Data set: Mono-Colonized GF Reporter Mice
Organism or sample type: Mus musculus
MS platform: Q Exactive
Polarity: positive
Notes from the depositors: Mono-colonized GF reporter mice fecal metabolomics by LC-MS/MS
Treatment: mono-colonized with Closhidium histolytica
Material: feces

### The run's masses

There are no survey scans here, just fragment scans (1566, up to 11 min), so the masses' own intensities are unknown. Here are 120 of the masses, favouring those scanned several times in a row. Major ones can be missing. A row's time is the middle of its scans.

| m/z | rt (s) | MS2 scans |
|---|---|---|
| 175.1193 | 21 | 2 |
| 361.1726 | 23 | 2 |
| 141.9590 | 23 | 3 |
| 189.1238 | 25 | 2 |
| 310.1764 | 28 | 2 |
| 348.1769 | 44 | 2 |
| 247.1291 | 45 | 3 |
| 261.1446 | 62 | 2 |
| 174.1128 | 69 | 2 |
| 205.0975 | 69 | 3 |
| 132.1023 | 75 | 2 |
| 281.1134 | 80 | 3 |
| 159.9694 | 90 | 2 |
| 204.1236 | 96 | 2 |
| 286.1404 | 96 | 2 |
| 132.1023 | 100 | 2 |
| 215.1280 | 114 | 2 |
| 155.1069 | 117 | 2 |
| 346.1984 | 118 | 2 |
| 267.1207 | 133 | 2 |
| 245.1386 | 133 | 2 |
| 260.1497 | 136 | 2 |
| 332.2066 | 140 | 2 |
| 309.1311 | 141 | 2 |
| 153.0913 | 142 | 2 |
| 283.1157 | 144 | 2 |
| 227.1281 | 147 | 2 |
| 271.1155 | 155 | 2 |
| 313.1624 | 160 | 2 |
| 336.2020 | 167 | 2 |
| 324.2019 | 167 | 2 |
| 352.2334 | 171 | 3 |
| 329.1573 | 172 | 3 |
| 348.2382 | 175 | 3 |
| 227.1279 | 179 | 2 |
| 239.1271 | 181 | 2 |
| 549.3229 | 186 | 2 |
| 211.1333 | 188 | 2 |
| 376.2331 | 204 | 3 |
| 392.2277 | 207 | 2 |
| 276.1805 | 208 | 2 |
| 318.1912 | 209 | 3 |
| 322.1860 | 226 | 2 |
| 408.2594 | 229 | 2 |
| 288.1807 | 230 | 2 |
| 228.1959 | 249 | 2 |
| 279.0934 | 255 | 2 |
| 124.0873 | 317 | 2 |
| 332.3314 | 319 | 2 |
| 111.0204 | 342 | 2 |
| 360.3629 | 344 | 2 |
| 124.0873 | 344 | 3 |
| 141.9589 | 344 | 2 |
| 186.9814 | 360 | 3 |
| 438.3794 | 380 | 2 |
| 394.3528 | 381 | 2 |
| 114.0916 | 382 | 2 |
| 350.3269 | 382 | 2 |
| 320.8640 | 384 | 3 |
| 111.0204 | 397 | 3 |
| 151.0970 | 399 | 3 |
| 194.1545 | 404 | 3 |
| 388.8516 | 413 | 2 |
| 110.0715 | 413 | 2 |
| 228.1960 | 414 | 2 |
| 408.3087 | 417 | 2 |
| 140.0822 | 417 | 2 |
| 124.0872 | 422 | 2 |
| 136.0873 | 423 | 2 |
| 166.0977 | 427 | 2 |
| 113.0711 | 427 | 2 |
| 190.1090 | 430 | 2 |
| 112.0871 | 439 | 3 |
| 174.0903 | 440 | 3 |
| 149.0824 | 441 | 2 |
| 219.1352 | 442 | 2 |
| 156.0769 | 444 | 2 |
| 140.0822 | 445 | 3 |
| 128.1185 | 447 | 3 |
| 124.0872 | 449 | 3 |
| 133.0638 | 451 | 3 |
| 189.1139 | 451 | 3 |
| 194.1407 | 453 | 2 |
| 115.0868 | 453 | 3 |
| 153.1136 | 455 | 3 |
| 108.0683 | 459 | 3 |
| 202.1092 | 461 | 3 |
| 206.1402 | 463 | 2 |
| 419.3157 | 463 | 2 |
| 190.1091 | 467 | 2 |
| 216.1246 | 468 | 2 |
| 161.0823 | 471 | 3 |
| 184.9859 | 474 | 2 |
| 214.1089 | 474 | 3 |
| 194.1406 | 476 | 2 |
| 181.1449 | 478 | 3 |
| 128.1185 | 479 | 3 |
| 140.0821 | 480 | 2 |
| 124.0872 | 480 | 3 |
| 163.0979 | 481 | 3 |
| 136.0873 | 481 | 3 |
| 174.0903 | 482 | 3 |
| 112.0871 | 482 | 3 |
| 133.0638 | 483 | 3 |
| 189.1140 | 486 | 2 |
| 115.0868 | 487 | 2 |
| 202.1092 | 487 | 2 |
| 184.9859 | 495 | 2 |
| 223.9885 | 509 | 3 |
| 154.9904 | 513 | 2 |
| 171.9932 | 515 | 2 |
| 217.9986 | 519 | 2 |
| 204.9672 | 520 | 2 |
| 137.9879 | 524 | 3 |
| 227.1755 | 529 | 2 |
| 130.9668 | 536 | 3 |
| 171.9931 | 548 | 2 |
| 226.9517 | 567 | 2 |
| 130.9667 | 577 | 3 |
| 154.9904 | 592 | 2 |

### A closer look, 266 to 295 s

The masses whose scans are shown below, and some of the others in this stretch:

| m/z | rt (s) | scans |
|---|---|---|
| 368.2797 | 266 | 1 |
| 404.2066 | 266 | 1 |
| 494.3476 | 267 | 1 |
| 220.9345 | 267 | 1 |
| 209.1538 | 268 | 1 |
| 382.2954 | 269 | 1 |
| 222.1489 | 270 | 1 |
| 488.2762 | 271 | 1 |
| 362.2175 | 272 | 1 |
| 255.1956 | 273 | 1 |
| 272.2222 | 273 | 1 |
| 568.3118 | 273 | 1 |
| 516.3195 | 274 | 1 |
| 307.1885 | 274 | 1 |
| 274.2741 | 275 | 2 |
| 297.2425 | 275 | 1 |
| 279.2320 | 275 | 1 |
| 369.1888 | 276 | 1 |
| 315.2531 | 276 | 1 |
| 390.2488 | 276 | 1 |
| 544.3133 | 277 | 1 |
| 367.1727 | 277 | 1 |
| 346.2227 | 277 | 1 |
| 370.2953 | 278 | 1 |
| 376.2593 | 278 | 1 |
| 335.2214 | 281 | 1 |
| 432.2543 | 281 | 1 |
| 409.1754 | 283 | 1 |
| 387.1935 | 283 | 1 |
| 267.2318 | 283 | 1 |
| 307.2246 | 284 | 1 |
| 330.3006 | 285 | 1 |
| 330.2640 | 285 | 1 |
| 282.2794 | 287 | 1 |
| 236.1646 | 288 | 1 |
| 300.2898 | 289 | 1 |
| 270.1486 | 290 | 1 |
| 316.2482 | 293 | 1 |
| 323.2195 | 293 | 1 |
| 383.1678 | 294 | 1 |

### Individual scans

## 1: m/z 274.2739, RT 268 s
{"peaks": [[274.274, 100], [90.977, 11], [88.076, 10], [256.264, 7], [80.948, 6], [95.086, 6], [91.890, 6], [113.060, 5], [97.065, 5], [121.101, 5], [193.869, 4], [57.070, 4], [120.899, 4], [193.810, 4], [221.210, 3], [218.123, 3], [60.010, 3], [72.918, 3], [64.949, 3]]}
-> Tentative composition C16H36NO2+.

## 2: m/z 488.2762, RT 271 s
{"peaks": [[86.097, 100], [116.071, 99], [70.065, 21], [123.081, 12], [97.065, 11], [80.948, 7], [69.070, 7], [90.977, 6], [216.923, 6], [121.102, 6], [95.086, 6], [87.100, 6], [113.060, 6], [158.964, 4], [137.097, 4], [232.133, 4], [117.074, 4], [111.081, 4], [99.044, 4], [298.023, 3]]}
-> Likely formula C26H37N3O6 ([M+H]+, ion C26H38N3O6+). Likely class: Carboxylic acids and derivatives. This scan alone may not settle the call.
Peaks: 123.081 C8H11O+ | 121.102 C9H13+ | 116.071 C5H10NO2+ | 113.060 C6H9O2+ | 97.065 C6H9O+ | 95.086 C7H11+ | 86.097 C5H12N+ | 70.065 C4H8N+ | 69.070 C5H9+
Chance of each structure for C26H37N3O6 [M+H]+: CCC(C)C(NC(=O)C(=O)Cc1ccccc1)C(=O)NC(C(=O)N1CCCC1C(=O)O)C(C)CC (in silico), p=0.08 | CCC(C)C(NC(=O)C(CC(C)C)NC(=O)C(=O)Cc1ccccc1)C(=O)N1CCCC1C(=O)O (in silico), p=0.03 | none of these, p=0.89

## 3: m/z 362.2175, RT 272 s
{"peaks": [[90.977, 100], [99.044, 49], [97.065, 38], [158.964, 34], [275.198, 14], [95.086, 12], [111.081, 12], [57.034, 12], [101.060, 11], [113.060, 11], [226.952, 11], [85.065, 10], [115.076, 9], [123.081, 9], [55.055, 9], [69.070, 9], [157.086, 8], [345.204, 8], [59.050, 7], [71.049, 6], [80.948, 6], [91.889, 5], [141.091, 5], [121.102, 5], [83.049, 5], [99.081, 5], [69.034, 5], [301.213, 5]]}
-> Likely formula C17H28O7 ([M+NH4]+, ion C17H32NO7+). Much of the strong signal is not assigned to this ion.

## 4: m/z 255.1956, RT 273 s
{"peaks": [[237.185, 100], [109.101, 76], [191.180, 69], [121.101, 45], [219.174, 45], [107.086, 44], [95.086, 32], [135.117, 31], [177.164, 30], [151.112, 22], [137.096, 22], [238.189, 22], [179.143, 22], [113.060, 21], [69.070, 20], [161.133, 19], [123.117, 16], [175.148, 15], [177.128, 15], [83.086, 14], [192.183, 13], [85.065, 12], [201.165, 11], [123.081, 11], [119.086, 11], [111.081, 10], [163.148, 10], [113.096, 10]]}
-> Composition C15H27O3+; not identified further.
Peaks: 237.185 C15H25O2+ (loss of H2O) | 219.174 C15H23O+ (loss of 2 H2O) | 201.165 C15H21+ (loss of 3 H2O) | 191.180 C14H23+ (loss of CH2O2 + H2O) | 179.143 C12H19O+ (loss of C3H8O2) | 177.164 C13H21+ (loss of C2H6O3) | 177.128 C12H17O+ | 175.148 C13H19+ | 163.148 C12H19+ (loss of C3H8O3) | 161.133 C12H17+ | 151.112 C10H15O+ | 137.096 C9H13O+ | 135.117 C10H15+ | 123.117 C9H15+ | 123.081 C8H11O+ | 121.101 C9H13+ | 119.086 C9H11+ | 113.096 C7H13O+ | 113.060 C6H9O2+ | 111.081 C7H11O+ | 109.101 C8H13+ | 107.086 C8H11+ | 95.086 C7H11+ | 85.065 C5H9O+ | 83.086 C6H11+ | 69.070 C5H9+

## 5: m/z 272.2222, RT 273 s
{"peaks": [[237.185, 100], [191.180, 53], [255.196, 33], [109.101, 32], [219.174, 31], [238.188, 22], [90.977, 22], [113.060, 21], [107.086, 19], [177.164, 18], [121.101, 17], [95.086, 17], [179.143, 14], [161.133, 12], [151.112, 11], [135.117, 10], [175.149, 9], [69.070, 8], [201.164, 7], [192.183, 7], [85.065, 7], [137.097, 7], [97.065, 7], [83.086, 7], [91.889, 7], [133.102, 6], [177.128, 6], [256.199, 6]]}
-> Composition C15H30NO3+; not identified further.
Peaks: 255.196 C15H27O3+ (loss of NH3) | 237.185 C15H25O2+ (loss of H2O + NH3) | 219.174 C15H23O+ (loss of 2 H2O + NH3) | 201.164 C15H21+ | 191.180 C14H23+ | 179.143 C12H19O+ | 177.164 C13H21+ | 177.128 C12H17O+ | 175.149 C13H19+ | 161.133 C12H17+ | 137.097 C9H13O+ | 135.117 C10H15+ | 133.102 C10H13+ | 121.101 C9H13+ | 113.060 C6H9O2+ | 109.101 C8H13+ | 107.086 C8H11+ | 97.065 C6H9O+ | 95.086 C7H11+ | 85.065 C5H9O+ | 83.086 C6H11+ | 69.070 C5H9+

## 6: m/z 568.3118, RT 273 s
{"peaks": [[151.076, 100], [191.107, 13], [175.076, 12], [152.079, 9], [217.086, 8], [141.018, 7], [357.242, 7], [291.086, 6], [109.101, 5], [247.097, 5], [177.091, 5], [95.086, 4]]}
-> Likely formula C29H42O10 ([M+NH4]+, ion C29H46NO10+).
Peaks: 357.242 C23H33O3+ | 291.086 C15H15O6+ | 247.097 C14H15O4+ | 217.086 C13H13O3+ | 191.107 C12H15O2+ | 177.091 C11H13O2+ | 175.076 C11H11O2+ | 151.076 C9H11O2+ | 141.018 C6H5O4+ | 109.101 C8H13+

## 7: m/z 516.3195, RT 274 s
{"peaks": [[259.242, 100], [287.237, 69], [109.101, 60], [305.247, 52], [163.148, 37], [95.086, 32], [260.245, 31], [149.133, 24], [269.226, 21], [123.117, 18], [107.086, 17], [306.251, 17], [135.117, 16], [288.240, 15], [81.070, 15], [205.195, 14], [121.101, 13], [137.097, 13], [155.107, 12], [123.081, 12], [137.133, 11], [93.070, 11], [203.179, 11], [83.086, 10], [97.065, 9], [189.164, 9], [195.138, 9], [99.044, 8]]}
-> Tentative composition C26H46NO9+.
Peaks: 305.247 C20H33O2+ | 287.237 C20H31O+ | 269.226 C20H29+ | 259.242 C19H31+ | 205.195 C15H25+ | 203.179 C15H23+ | 195.138 C12H19O2+ | 189.164 C14H21+ | 163.148 C12H19+ | 155.107 C9H15O2+ | 149.133 C11H17+ | 137.133 C10H17+ | 137.097 C9H13O+ | 135.117 C10H15+ | 123.117 C9H15+ | 123.081 C8H11O+ | 121.101 C9H13+ | 109.101 C8H13+ | 107.086 C8H11+ | 99.044 C5H7O2+ | 97.065 C6H9O+ | 95.086 C7H11+ | 93.070 C7H9+ | 83.086 C6H11+ | 81.070 C6H9+

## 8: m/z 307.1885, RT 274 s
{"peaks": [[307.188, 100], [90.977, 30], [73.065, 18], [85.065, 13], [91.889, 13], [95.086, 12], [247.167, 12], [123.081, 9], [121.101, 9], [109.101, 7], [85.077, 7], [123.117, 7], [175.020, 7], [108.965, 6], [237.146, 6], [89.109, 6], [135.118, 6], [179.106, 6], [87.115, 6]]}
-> Tentative composition C16H28NaO4+. Another ion of the same compound would help confirm this.
Peaks: 307.188 C16H28NaO4+ (precursor) | 247.167 C14H24NaO2+ (loss of C2H4O2) | 237.146 C12H22NaO3+ (loss of C4H6O) | 135.118 C10H15+ | 123.117 C9H15+ | 123.081 C8H11O+ | 121.101 C9H13+ | 109.101 C8H13+ | 95.086 C7H11+ | 85.065 C5H9O+ | 73.065 C4H9O+

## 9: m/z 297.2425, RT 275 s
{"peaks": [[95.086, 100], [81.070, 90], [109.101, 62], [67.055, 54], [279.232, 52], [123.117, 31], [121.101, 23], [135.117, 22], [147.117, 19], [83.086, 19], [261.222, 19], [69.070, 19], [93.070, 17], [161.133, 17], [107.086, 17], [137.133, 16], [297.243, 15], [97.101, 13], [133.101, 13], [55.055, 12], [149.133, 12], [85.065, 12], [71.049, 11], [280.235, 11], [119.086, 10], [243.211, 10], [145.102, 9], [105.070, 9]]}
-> A weak lead: FA 18:1;O2, C18H34O4, [M+H-H2O]+.
Peaks: 297.243 C18H33O3+ (precursor) | 279.232 C18H31O2+ (loss of H2O) | 261.222 C18H29O+ (loss of 2 H2O) | 243.211 C18H27+ (loss of 3 H2O) | 161.133 C12H17+ | 149.133 C11H17+ | 147.117 C11H15+ | 145.102 C11H13+ | 137.133 C10H17+ | 135.117 C10H15+ | 133.101 C10H13+ | 123.117 C9H15+ | 121.101 C9H13+ | 119.086 C9H11+ | 109.101 C8H13+ | 107.086 C8H11+ | 105.070 C8H9+ | 97.101 C7H13+ | 95.086 C7H11+ | 93.070 C7H9+ | 85.065 C5H9O+ | 83.086 C6H11+ | 81.070 C6H9+ | 71.049 C4H7O+ | 69.070 C5H9+ | 67.055 C5H7+ | 55.055 C4H7+

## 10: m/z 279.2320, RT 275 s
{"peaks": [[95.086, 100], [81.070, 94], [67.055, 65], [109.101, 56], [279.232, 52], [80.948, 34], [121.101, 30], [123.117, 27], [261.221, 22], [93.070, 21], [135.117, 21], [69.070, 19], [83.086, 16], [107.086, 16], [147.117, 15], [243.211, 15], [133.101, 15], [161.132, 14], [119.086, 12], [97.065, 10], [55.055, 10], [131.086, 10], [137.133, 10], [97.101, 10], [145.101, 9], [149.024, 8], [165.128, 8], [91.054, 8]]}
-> Elutes with scan 9, and together they fit one molecule, C18H34O4, as [M+H-H2O]+ there and [M+H-2H2O]+ here. The ion is then C18H31O2+.
Peaks: 279.232 C18H31O2+ (precursor) | 261.221 C18H29O+ (loss of H2O) | 243.211 C18H27+ (loss of 2 H2O) | 165.128 C11H17O+ | 161.132 C12H17+ | 147.117 C11H15+ | 145.101 C11H13+ | 137.133 C10H17+ | 135.117 C10H15+ | 133.101 C10H13+ | 131.086 C10H11+ | 123.117 C9H15+ | 121.101 C9H13+ | 119.086 C9H11+ | 109.101 C8H13+ | 107.086 C8H11+ | 97.101 C7H13+ | 97.065 C6H9O+ | 95.086 C7H11+ | 93.070 C7H9+ | 91.054 C7H7+ | 83.086 C6H11+ | 81.070 C6H9+ | 69.070 C5H9+ | 67.055 C5H7+ | 55.055 C4H7+

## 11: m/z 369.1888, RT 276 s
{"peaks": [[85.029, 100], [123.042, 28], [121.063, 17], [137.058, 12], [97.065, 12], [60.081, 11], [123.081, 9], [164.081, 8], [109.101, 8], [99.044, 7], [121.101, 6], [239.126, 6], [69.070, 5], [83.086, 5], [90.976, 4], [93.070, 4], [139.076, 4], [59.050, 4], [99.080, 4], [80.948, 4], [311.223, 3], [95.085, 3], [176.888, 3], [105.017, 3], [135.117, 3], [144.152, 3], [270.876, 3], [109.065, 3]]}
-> Likely formula C17H30O7 ([M+Na]+, ion C17H30NaO7+). Another ion of the same compound would help confirm this.
Peaks: 239.126 C11H20NaO4+ | 139.076 C8H11O2+ | 137.058 C6H10NaO2+ | 123.081 C8H11O+ | 123.042 C5H8NaO2+ | 121.101 C9H13+ | 121.063 C6H10NaO+ | 109.101 C8H13+ | 99.044 C5H7O2+ | 97.065 C6H9O+ | 93.070 C7H9+ | 85.029 C4H5O2+ | 83.086 C6H11+ | 69.070 C5H9+

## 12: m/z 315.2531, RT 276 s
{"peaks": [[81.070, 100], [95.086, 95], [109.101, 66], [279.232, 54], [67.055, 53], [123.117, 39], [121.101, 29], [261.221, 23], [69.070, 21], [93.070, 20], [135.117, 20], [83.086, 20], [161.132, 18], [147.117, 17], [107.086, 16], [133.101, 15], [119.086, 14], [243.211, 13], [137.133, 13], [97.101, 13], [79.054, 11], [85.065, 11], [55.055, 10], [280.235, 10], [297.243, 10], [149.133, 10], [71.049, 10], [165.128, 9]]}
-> Elutes with scan 9, and the two masses fit one molecule, C18H34O4, as [M+H-H2O]+ there and [M+H]+ here. A weak lead: FA 18:1;O2, C18H34O4, [M+H]+.
Peaks: 297.243 C18H33O3+ (loss of H2O) | 279.232 C18H31O2+ (loss of 2 H2O) | 261.221 C18H29O+ (loss of 3 H2O) | 243.211 C18H27+ | 165.128 C11H17O+ | 161.132 C12H17+ | 149.133 C11H17+ | 147.117 C11H15+ | 137.133 C10H17+ | 135.117 C10H15+ | 133.101 C10H13+ | 123.117 C9H15+ | 121.101 C9H13+ | 119.086 C9H11+ | 109.101 C8H13+ | 107.086 C8H11+ | 97.101 C7H13+ | 95.086 C7H11+ | 93.070 C7H9+ | 85.065 C5H9O+ | 83.086 C6H11+ | 81.070 C6H9+ | 79.054 C6H7+ | 71.049 C4H7O+ | 69.070 C5H9+ | 67.055 C5H7+ | 55.055 C4H7+

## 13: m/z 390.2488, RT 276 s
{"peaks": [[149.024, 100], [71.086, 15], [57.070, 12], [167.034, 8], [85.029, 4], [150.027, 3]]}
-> Tentative composition C19H36NO7+. This scan alone may not settle the call.
Peaks: 167.034 C8H7O4+ | 149.024 C8H5O3+ | 71.086 C5H11+ | 57.070 C4H9+

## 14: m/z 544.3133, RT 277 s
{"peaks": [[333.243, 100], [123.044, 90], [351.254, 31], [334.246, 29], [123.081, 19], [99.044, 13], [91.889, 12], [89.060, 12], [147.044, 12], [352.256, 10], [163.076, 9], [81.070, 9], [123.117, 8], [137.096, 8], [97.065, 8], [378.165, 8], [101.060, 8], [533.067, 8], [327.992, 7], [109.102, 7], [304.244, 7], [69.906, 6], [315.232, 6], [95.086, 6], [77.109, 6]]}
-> Likely formula C27H42O10 ([M+NH4]+, ion C27H46NO10+).
Peaks: 351.254 C21H35O4+ | 333.243 C21H33O3+ | 315.232 C21H31O2+ | 163.076 C10H11O2+ | 147.044 C9H7O2+ | 137.096 C9H13O+ | 123.117 C9H15+ | 123.081 C8H11O+ | 123.044 C7H7O2+ | 109.102 C8H13+ | 101.060 C5H9O2+ | 99.044 C5H7O2+ | 97.065 C6H9O+ | 95.086 C7H11+ | 89.060 C4H9O2+ | 81.070 C6H9+
Chance of each structure for C27H42O10 [M+NH4]+: O=C(O)CCCCCCCCCCCCCCc1cc(O)cc(OC2OC(C(=O)O)C(O)C(O)C2O)c1 (in silico), p=0.12 | none of these, p=0.88

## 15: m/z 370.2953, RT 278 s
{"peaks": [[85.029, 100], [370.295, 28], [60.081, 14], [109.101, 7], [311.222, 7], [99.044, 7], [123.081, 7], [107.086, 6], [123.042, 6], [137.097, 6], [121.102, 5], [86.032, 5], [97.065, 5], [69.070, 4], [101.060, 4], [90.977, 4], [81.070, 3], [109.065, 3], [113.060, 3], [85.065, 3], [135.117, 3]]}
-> acylcarnitine; CAR 14:1; C21H39NO4; [M+H]+.
Peaks: 370.295 C21H40NO4+ (precursor) | 311.222 C18H31O4+ (loss of C3H9N) | 137.097 C9H13O+ | 123.081 C8H11O+ | 121.102 C9H13+ | 109.101 C8H13+ | 107.086 C8H11+ | 101.060 C5H9O2+ | 99.044 C5H7O2+ | 97.065 C6H9O+ | 85.029 C4H5O2+ | 69.070 C5H9+ | 60.081 C3H10N+

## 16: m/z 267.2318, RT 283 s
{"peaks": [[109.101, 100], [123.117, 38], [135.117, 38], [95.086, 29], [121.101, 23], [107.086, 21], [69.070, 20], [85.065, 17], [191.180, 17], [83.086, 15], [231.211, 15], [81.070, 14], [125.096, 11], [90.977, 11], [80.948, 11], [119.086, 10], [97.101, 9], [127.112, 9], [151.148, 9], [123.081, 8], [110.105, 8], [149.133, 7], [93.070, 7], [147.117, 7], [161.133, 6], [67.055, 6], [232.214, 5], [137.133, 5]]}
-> Composition C17H31O2+; not identified further.
Peaks: 231.211 C17H27+ (loss of 2 H2O) | 191.180 C14H23+ (loss of C3H8O2) | 151.148 C11H19+ | 149.133 C11H17+ | 137.133 C10H17+ | 135.117 C10H15+ | 127.112 C8H15O+ | 125.096 C8H13O+ | 123.117 C9H15+ | 123.081 C8H11O+ | 121.101 C9H13+ | 119.086 C9H11+ | 109.101 C8H13+ | 107.086 C8H11+ | 97.101 C7H13+ | 95.086 C7H11+ | 93.070 C7H9+ | 85.065 C5H9O+ | 83.086 C6H11+ | 81.070 C6H9+ | 69.070 C5H9+ | 67.055 C5H7+

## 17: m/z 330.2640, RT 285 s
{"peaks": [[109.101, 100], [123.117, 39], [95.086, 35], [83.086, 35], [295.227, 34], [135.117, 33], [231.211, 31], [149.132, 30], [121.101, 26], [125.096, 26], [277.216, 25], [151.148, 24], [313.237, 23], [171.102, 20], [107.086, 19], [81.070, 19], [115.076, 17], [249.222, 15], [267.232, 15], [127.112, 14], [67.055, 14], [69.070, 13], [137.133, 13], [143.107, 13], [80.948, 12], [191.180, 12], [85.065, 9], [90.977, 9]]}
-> Composition C18H36NO4+; not identified further.
Peaks: 313.237 C18H33O4+ (loss of NH3) | 295.227 C18H31O3+ (loss of H2O + NH3) | 277.216 C18H29O2+ (loss of 2 H2O + NH3) | 267.232 C17H31O2+ (loss of CH5NO2) | 249.222 C17H29O+ | 231.211 C17H27+ | 171.102 C9H15O3+ | 151.148 C11H19+ | 149.132 C11H17+ | 143.107 C8H15O2+ | 137.133 C10H17+ | 135.117 C10H15+ | 127.112 C8H15O+ | 125.096 C8H13O+ | 123.117 C9H15+ | 121.101 C9H13+ | 115.076 C6H11O2+ | 109.101 C8H13+ | 107.086 C8H11+ | 95.086 C7H11+ | 85.065 C5H9O+ | 83.086 C6H11+ | 81.070 C6H9+ | 69.070 C5H9+ | 67.055 C5H7+

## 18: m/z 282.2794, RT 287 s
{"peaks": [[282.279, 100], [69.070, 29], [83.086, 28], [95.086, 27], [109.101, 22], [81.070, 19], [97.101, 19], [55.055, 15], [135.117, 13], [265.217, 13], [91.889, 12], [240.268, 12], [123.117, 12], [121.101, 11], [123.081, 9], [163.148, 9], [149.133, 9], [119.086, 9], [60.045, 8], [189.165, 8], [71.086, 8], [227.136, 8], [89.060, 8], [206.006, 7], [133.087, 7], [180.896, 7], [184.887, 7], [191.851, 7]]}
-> Composition C18H36NO+; not identified further.
Peaks: 282.279 C18H36NO+ (precursor) | 240.268 C16H34N+ (loss of C2H2O) | 149.133 C11H17+ | 135.117 C10H15+ | 123.117 C9H15+ | 123.081 C8H11O+ | 121.101 C9H13+ | 119.086 C9H11+ | 109.101 C8H13+ | 97.101 C7H13+ | 95.086 C7H11+ | 83.086 C6H11+ | 81.070 C6H9+ | 71.086 C5H11+ | 69.070 C5H9+ | 60.045 C2H6NO+ | 55.055 C4H7+

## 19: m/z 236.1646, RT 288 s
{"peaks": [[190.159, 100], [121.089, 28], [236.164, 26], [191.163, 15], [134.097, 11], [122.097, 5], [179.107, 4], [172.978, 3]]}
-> Likely formula C14H21NO2 ([M+H]+, ion C14H22NO2+). Likely class: Carboxylic acids and derivatives.
Peaks: 236.164 C14H22NO2+ (precursor) | 190.159 C13H20N+ (loss of CH2O2) | 134.097 C9H12N+ | 122.097 C8H12N+ | 121.089 C8H11N+•
Chance of each structure for C14H21NO2 [M+H]+: 2-(2,6-dimethylanilino)-4-methylpentanoic acid, Cc1cccc(C)c1NC(CC(C)C)C(=O)O, p=0.11 | 2-(3,5-dimethylanilino)-4-methylpentanoic acid, Cc1cc(C)cc(NC(CC(C)C)C(=O)O)c1, p=0.06 | none of these, p=0.83

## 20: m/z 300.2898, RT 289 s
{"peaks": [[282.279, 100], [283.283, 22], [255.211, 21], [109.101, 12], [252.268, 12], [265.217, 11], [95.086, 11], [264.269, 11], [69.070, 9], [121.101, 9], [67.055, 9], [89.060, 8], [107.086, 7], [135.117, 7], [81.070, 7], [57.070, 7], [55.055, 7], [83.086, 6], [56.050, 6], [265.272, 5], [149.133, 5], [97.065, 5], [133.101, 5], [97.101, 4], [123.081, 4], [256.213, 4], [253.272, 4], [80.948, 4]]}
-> Likely formula C18H37NO2 ([M+H]+, ion C18H38NO2+).
Peaks: 282.279 C18H36NO+ (loss of H2O) | 264.269 C18H34N+ (loss of 2 H2O) | 252.268 C17H34N+ (loss of CH4O2) | 149.133 C11H17+ | 135.117 C10H15+ | 133.101 C10H13+ | 123.081 C8H11O+ | 121.101 C9H13+ | 109.101 C8H13+ | 107.086 C8H11+ | 97.101 C7H13+ | 97.065 C6H9O+ | 95.086 C7H11+ | 83.086 C6H11+ | 81.070 C6H9+ | 69.070 C5H9+ | 67.055 C5H7+ | 57.070 C4H9+ | 56.050 C3H6N+ | 55.055 C4H7+

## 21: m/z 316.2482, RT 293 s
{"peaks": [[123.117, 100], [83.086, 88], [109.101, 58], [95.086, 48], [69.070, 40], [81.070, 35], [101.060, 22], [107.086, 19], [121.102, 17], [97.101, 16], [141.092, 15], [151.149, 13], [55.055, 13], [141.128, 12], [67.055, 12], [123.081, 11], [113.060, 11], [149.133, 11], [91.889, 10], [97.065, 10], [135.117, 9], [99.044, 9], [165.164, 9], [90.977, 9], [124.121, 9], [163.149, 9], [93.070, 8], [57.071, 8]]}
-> Likely formula C17H30O4 ([M+NH4]+, ion C17H34NO4+).
Peaks: 165.164 C12H21+ | 163.149 C12H19+ | 151.149 C11H19+ | 149.133 C11H17+ | 141.128 C9H17O+ | 141.092 C8H13O2+ | 135.117 C10H15+ | 123.117 C9H15+ | 123.081 C8H11O+ | 121.102 C9H13+ | 113.060 C6H9O2+ | 109.101 C8H13+ | 107.086 C8H11+ | 101.060 C5H9O2+ | 99.044 C5H7O2+ | 97.101 C7H13+ | 97.065 C6H9O+ | 95.086 C7H11+ | 93.070 C7H9+ | 83.086 C6H11+ | 81.070 C6H9+ | 69.070 C5H9+ | 67.055 C5H7+ | 57.071 C4H9+ | 55.055 C4H7+

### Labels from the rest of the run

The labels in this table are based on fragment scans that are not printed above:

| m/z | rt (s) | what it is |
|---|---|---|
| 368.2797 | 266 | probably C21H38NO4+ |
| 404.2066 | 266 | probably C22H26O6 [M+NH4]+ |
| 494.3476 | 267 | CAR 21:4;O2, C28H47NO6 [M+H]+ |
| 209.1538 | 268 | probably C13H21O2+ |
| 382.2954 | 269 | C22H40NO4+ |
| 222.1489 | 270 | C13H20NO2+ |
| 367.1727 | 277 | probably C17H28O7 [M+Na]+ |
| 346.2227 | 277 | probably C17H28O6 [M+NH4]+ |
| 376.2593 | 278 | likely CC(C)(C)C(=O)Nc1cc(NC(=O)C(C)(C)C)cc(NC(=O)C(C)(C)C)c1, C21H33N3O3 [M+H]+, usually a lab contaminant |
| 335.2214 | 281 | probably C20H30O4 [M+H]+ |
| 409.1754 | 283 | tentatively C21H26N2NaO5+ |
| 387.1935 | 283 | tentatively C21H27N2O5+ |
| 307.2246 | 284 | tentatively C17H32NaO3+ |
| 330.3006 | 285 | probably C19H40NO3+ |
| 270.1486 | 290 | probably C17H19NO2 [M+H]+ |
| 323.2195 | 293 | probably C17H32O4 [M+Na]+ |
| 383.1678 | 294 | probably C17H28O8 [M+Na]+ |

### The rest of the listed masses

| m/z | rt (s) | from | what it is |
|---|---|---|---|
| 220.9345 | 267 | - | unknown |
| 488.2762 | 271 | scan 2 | probably C26H37N3O6 [M+H]+ |
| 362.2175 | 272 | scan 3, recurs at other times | probably C17H28O7 [M+NH4]+ (the spectrum may be mixed) (perhaps background, or a peak's tail) |
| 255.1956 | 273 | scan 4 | C15H27O3+ |
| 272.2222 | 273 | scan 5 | C15H30NO3+ |
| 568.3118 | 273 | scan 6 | probably C29H42O10 [M+NH4]+ |
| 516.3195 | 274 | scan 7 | tentatively C26H46NO9+ |
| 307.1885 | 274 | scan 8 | tentatively C16H28NaO4+ |
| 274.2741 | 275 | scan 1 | tentatively C16H36NO2+ |
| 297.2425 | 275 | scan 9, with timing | probably [M+H-H2O]+ of the molecule that gives 315.2531 (tentatively FA 18:1;O2) |
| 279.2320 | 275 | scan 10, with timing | probably [M+H-2H2O]+ of the molecule that gives 315.2531 (tentatively FA 18:1;O2) |
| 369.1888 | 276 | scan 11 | probably C17H30O7 [M+Na]+ |
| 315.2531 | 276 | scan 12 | tentatively FA 18:1;O2, C18H34O4 [M+H]+ |
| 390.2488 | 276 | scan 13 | tentatively C19H36NO7+ |
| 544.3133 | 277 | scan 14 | probably C27H42O10 [M+NH4]+ |
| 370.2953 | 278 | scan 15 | CAR 14:1, C21H39NO4 [M+H]+ |
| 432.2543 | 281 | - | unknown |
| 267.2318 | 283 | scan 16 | C17H31O2+ |
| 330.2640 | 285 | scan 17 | C18H36NO4+ |
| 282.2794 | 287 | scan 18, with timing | probably [M+H-H2O]+ of the molecule that gives 300.2898 (C18H37NO2) |
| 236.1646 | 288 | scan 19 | probably C14H21NO2 [M+H]+ |
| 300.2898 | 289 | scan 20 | probably C18H37NO2 [M+H]+ |
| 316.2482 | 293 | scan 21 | probably C17H30O4 [M+NH4]+ |

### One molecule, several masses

- At 276 s, 3 masses probably come from one molecule, tentatively FA 18:1;O2 (C18H34O4): 315.2531 [M+H]+, 297.2425 [M+H-H2O]+ and 279.2320 [M+H-2H2O]+.
- At 289 s, 2 masses probably come from one molecule, C18H37NO2: 300.2898 [M+H]+ and 282.2794 [M+H-H2O]+.